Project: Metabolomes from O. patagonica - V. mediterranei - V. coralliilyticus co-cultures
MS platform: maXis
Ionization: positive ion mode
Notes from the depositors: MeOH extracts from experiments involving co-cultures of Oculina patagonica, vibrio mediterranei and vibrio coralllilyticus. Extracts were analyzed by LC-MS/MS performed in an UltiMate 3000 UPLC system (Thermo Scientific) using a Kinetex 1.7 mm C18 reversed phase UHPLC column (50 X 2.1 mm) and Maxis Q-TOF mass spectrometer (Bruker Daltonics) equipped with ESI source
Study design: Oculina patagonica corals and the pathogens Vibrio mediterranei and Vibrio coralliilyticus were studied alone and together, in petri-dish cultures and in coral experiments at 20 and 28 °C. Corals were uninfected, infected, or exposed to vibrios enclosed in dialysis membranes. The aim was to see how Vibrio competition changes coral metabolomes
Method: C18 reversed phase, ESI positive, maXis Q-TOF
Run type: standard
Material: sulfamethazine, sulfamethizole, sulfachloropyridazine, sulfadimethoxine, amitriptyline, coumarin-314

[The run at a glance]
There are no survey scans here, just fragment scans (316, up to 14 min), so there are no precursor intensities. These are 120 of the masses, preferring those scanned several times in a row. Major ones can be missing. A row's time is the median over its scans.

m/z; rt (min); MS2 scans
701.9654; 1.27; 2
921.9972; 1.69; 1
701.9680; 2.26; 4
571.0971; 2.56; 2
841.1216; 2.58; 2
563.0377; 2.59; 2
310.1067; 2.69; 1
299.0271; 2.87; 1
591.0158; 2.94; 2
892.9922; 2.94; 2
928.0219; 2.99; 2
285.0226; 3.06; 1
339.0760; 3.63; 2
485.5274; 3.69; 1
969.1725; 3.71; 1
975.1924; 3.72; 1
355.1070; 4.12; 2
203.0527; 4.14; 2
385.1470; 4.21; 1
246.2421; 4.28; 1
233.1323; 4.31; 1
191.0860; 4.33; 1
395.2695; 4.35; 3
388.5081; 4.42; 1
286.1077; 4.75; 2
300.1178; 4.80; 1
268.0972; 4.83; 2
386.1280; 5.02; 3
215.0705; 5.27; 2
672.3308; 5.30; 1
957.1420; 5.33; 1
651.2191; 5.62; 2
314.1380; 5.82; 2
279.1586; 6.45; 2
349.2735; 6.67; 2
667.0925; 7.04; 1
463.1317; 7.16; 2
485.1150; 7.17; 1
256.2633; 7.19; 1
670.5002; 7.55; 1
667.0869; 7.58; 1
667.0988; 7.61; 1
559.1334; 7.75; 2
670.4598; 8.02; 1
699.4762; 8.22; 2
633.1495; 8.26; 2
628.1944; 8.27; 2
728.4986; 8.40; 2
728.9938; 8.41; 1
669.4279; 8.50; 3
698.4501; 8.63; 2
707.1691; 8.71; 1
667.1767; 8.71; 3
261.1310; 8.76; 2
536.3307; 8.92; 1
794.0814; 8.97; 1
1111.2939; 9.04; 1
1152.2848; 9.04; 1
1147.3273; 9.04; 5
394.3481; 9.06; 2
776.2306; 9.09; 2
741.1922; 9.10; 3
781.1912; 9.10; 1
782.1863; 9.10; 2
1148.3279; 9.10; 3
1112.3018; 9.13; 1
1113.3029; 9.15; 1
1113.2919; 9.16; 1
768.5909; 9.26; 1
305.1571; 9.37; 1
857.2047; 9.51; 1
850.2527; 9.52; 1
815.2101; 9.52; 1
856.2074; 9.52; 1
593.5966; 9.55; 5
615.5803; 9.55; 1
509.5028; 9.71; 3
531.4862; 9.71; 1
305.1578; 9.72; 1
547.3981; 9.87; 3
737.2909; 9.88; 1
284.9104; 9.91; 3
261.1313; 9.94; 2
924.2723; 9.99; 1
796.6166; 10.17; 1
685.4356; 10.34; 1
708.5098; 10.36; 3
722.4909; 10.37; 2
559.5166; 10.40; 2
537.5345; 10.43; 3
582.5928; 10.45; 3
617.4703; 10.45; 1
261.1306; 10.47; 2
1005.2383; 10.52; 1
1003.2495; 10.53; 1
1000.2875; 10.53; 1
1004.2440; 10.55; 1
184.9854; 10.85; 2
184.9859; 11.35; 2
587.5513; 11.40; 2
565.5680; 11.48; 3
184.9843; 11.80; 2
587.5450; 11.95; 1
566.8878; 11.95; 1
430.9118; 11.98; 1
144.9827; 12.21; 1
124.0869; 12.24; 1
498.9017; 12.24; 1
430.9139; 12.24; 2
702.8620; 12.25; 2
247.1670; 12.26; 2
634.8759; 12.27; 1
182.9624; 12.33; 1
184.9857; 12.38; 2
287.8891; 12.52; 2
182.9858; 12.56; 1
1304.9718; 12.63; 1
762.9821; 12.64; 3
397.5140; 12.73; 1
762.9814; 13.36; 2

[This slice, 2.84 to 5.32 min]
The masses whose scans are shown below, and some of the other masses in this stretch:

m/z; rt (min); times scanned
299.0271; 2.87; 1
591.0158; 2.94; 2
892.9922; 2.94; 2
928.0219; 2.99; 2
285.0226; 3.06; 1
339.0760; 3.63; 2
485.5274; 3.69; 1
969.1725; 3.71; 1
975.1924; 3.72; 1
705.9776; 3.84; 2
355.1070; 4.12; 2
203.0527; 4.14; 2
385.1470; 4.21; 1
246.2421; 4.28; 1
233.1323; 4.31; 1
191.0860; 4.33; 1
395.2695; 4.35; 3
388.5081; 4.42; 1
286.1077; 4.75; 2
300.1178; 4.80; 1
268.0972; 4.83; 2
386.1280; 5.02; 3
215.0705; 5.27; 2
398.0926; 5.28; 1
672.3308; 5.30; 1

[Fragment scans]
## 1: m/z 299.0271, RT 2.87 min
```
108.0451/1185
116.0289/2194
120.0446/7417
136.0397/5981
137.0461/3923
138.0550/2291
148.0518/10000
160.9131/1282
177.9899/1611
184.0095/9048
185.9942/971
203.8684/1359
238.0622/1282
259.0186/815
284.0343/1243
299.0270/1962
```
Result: Likely formula C10H10N4O3S2 ([M+H]+, ion C10H11N4O3S2+).
Ranked candidates for C10H10N4O3S2 [M+H]+:
Cc1nnc(NS(=O)(=O)c2ccc(NC=O)cc2)s1 (in silico): 22%
none of these: 78%
Peak formulas, by exact mass:
108.0451 = C6H6NO+
120.0446 = C7H6NO+
136.0397 = C7H6NO2+
137.0461 = C5H5N4O+
138.0550 = C7H8NO2+
299.0270 = C10H11N4O3S2+ precursor

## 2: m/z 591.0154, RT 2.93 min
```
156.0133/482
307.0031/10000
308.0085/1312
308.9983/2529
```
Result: Ion formula C20H18Cl2N8NaO4S2+; adduct and structure open.

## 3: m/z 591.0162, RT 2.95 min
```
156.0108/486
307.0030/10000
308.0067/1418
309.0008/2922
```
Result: Ion formula C20H18Cl2N8NaO4S2+; adduct and structure open. Likely class: Benzene and substituted derivatives.

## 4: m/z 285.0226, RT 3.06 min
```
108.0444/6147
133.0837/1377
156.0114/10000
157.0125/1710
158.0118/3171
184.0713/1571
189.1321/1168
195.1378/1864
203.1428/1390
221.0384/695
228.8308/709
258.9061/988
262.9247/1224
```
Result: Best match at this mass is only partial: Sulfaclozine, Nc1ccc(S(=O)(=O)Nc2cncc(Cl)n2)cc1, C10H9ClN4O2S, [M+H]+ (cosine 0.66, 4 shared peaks). Formula: undetermined.

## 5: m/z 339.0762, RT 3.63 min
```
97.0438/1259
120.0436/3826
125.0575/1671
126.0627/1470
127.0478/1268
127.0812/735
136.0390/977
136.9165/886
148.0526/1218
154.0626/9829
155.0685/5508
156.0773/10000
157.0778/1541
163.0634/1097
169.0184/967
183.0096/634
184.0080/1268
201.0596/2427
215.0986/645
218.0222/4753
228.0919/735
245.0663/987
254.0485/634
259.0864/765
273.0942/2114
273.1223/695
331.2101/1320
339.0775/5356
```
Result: Likely formula C13H14N4O5S ([M+H]+, ion C13H15N4O5S+).
Peak formulas, by exact mass:
120.0436 = C7H6NO+
136.0390 = C7H6NO2+
156.0773 = C6H10N3O2+
169.0184 = C5H5N4OS+
184.0080 = C7H6NO3S+
201.0596 = C9H13O3S+
218.0222 = C6H8N3O4S+
245.0663 = C11H9N4O3+ loss of C2H6O2S
254.0485 = C11H12NO4S+ loss of C2H3N3O
339.0775 = C13H15N4O5S+ precursor

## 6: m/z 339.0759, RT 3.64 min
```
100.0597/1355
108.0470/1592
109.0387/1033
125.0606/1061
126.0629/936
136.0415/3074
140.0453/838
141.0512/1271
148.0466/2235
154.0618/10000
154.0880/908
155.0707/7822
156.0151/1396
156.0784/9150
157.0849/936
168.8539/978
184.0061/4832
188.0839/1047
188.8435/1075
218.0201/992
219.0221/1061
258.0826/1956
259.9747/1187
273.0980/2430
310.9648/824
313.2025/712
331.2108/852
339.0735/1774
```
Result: Likely formula C13H14N4O5S ([M+H]+, ion C13H15N4O5S+).
Ranked candidates for C13H14N4O5S [M+H]+:
COc1cc(NS(=O)(=O)c2ccc(NC=O)cc2)nc(OC)n1: 49%
COc1cc(OC)nc(NS(=O)(=O)c2ccc(NC=O)cc2)n1 (in silico): 6%
none of these: 45%
Peak formulas, by exact mass:
108.0470 = C3H10NOS+
109.0387 = C5H5N2O+
125.0606 = C7H9O2+
140.0453 = C5H6N3O2+
141.0512 = C2H9N2O5+
154.0618 = C6H8N3O2+
155.0707 = C8H11O3+
184.0061 = C7H6NO3S+
219.0221 = C10H7N2O2S+
273.0980 = C13H13N4O3+ loss of H2O2S
339.0735 = C13H15N4O5S+ precursor

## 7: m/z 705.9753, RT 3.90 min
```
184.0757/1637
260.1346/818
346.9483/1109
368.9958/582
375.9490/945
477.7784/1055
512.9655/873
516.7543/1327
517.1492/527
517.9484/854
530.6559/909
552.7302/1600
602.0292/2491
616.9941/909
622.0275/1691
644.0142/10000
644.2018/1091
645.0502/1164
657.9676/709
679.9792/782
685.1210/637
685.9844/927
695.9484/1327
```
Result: Level 4: C19H22FNO20S2 | [M+K]+.
Peak formulas, by exact mass:
616.9941 = C19H18FO18S2+
622.0275 = C19H21KNO20+ loss of HFS2

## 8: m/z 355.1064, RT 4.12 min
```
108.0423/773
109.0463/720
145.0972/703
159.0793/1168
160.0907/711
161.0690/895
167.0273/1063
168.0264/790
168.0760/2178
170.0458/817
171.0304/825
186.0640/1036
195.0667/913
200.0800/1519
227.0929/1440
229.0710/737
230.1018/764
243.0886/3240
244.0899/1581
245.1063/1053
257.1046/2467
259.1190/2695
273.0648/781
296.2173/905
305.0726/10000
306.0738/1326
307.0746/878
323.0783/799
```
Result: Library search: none. Ranked ion formulas (unconfirmed): C14H19N4O5S+ 0.19.

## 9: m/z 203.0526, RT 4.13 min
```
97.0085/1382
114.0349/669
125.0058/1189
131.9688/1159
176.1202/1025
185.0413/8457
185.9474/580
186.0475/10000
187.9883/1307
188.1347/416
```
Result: Ion formula C12H11OS+; adduct and structure open. This scan alone may not settle the call. Much of the strong signal is not assigned to this ion.

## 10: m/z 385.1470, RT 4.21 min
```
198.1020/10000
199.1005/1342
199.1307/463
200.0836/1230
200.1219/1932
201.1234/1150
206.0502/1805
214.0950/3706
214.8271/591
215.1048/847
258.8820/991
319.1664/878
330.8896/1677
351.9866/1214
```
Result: Likely formula C18H20N6O2S ([M+H]+, ion C18H21N6O2S+).

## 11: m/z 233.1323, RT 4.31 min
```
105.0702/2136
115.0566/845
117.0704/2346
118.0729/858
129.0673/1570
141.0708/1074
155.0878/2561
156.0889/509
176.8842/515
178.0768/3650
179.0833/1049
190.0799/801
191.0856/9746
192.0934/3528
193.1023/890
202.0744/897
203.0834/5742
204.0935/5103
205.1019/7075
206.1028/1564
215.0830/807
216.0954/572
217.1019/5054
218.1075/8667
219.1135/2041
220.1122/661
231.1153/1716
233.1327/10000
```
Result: Ion formula C18H17+; adduct and structure open.
Peak formulas, by exact mass:
105.0702 = C8H9+
117.0704 = C9H9+
141.0708 = C11H9+ loss of C7H8
191.0856 = C15H11+ loss of C3H6
193.1023 = C15H13+ loss of C3H4
205.1019 = C16H13+ loss of C2H4
217.1019 = C17H13+ loss of CH4
233.1327 = C18H17+ precursor

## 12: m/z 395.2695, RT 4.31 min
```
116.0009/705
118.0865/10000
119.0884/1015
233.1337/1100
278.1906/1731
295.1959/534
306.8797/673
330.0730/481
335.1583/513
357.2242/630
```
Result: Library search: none. Ranked ion formulas (unconfirmed): C25H35N2O2+ 0.39. Fragments with one fitting formula: 118.0865 C5H12NO2+.

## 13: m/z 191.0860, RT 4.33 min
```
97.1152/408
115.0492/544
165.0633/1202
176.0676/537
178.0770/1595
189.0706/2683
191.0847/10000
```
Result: Tentative composition C15H11+.

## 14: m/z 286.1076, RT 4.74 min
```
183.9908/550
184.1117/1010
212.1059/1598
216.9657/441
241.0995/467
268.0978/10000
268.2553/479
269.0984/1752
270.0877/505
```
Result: Likely Coumarin 343, O=C(O)c1cc2cc3c4c(c2oc1=O)CCCN4CCC3 (C16H15NO4, [M+H]+). Likely class: Coumarins and derivatives.
Ranked candidates for C16H15NO4 [M+H]+:
Coumarin 343, O=C(O)c1cc2cc3c4c(c2oc1=O)CCCN4CCC3: 81%
none of these: 19%
Peak formulas, by exact mass:
184.1117 = C13H14N+
212.1059 = C14H14NO+ loss of C2H2O3
268.0978 = C16H14NO3+ loss of H2O

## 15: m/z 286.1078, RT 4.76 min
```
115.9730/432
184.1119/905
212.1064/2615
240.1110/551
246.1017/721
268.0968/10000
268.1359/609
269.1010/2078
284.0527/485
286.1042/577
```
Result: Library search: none. Ranked ion formulas (unconfirmed): C16H16NO4+ 0.88. If right, neutral C16H15NO4, [M+H]+. Assuming C16H16NO4+: peaks explained: 268.0968 C16H14NO3+, 212.1064 C14H14NO+, 184.1119 C13H14N+. Mass differences fit H2O to 268.0968, C2H2O3 to 212.1064.

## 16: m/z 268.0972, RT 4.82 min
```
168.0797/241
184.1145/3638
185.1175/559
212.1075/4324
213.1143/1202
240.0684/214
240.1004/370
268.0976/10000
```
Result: Appears at about the same time as scan 14, and together they fit one molecule, C16H15NO4, as [M+H]+ there and [M+H-H2O]+ here. The ion is then C16H14NO3+.

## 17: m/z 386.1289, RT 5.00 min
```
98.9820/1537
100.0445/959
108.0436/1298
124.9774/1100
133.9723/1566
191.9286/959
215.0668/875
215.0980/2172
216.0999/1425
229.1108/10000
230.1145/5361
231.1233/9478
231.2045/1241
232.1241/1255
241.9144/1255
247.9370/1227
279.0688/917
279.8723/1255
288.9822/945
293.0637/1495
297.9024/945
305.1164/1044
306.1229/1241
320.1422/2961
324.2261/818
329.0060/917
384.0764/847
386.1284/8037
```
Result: Likely formula C18H19N5O3S ([M+H]+, ion C18H20N5O3S+).

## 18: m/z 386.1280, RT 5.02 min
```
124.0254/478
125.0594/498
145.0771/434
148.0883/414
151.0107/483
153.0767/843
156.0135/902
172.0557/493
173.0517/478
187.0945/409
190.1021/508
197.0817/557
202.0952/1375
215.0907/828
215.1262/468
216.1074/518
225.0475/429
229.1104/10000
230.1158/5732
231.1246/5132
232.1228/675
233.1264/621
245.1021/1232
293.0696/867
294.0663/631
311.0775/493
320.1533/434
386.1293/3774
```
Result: Likely formula C18H19N5O3S ([M+H]+, ion C18H20N5O3S+).
Ranked candidates for C18H19N5O3S [M+H]+:
Nc1ccc(S(=O)(=O)Nc2nc3ccccc3nc2N2CCOCC2)cc1: 11%
none of these: 89%
Peak formulas, by exact mass:
125.0594 = C7H9O2+
145.0771 = C9H9N2+
153.0767 = C6H9N4O+
197.0817 = C11H9N4+
202.0952 = C6H12N5O3+
215.0907 = C14H15S+
225.0475 = C13H9N2S+
231.1246 = C12H15N4O+
245.1021 = C12H13N4O2+
294.0663 = C11H12N5O3S+ loss of C7H8
320.1533 = C18H18N5O+ loss of H2O2S
386.1293 = C18H20N5O3S+ precursor

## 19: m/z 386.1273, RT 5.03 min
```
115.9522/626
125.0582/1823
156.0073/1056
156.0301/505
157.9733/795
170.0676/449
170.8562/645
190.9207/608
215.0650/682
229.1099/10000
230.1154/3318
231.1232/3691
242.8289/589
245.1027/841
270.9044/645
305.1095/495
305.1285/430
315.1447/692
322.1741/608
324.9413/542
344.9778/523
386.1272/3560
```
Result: Likely formula C18H19N5O3S ([M+H]+, ion C18H20N5O3S+).
Ranked candidates for C18H19N5O3S [M+H]+:
Nc1ccc(S(=O)(=O)Nc2nc3ccccc3nc2N2CCOCC2)cc1: 26%
none of these: 74%
Peak formulas, by exact mass:
170.0676 = C5H8N5O2+
215.0650 = C12H11N2S+
231.1232 = C12H15N4O+
245.1027 = C12H13N4O2+
315.1447 = C16H19N4O3+ loss of C2HNS
386.1272 = C18H20N5O3S+ precursor

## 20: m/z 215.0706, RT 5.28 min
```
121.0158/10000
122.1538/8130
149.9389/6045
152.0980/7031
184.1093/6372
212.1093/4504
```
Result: Tentative composition C13H11O3+. Much of the strong signal is not assigned to this ion.

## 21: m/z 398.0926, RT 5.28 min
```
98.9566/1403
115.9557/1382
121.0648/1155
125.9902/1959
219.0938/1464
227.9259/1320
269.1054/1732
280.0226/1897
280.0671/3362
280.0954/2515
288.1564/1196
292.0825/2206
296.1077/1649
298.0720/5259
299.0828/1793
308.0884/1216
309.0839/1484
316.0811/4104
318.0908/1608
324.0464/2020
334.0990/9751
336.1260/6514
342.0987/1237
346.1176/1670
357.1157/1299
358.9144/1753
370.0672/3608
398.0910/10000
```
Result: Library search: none. Formula: undetermined.

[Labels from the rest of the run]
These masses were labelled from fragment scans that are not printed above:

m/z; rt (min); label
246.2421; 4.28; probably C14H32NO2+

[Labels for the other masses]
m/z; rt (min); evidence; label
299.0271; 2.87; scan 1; probably C10H10N4O3S2 [M+H]+
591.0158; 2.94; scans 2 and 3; probably C20H18Cl2N8NaO4S2+
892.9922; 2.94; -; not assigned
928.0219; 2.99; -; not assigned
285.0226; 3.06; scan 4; not assigned
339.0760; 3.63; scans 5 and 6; probably C13H14N4O5S [M+H]+
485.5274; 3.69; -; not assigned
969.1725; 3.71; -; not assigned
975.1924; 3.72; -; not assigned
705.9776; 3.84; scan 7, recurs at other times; probably C19H22FNO20S2 [M+K]+ (perhaps background, or a peak's tail)
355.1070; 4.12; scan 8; not assigned
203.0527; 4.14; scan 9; probably C12H11OS+ (the spectrum may be mixed)
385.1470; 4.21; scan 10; probably C18H20N6O2S [M+H]+
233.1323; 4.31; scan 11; C18H17+
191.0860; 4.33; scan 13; tentatively C15H11+
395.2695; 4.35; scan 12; not assigned
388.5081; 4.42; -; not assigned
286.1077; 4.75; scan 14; likely Coumarin 343, C16H15NO4 [M+H]+, usually a lab contaminant
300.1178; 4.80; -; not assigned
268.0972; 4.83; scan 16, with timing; probably [M+H-H2O]+ of the molecule that gives 286.1077 (likely Coumarin 343), usually a lab contaminant
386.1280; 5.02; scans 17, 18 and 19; probably C18H19N5O3S [M+H]+
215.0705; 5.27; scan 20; tentatively C13H11O3+ (the spectrum may be mixed)
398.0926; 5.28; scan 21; not assigned
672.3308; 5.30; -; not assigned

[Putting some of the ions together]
- At 4.75 min, 2 masses probably come from one molecule, likely Coumarin 343 (C16H15NO4), usually a lab contaminant: 286.1077 [M+H]+ and 268.0972 [M+H-H2O]+.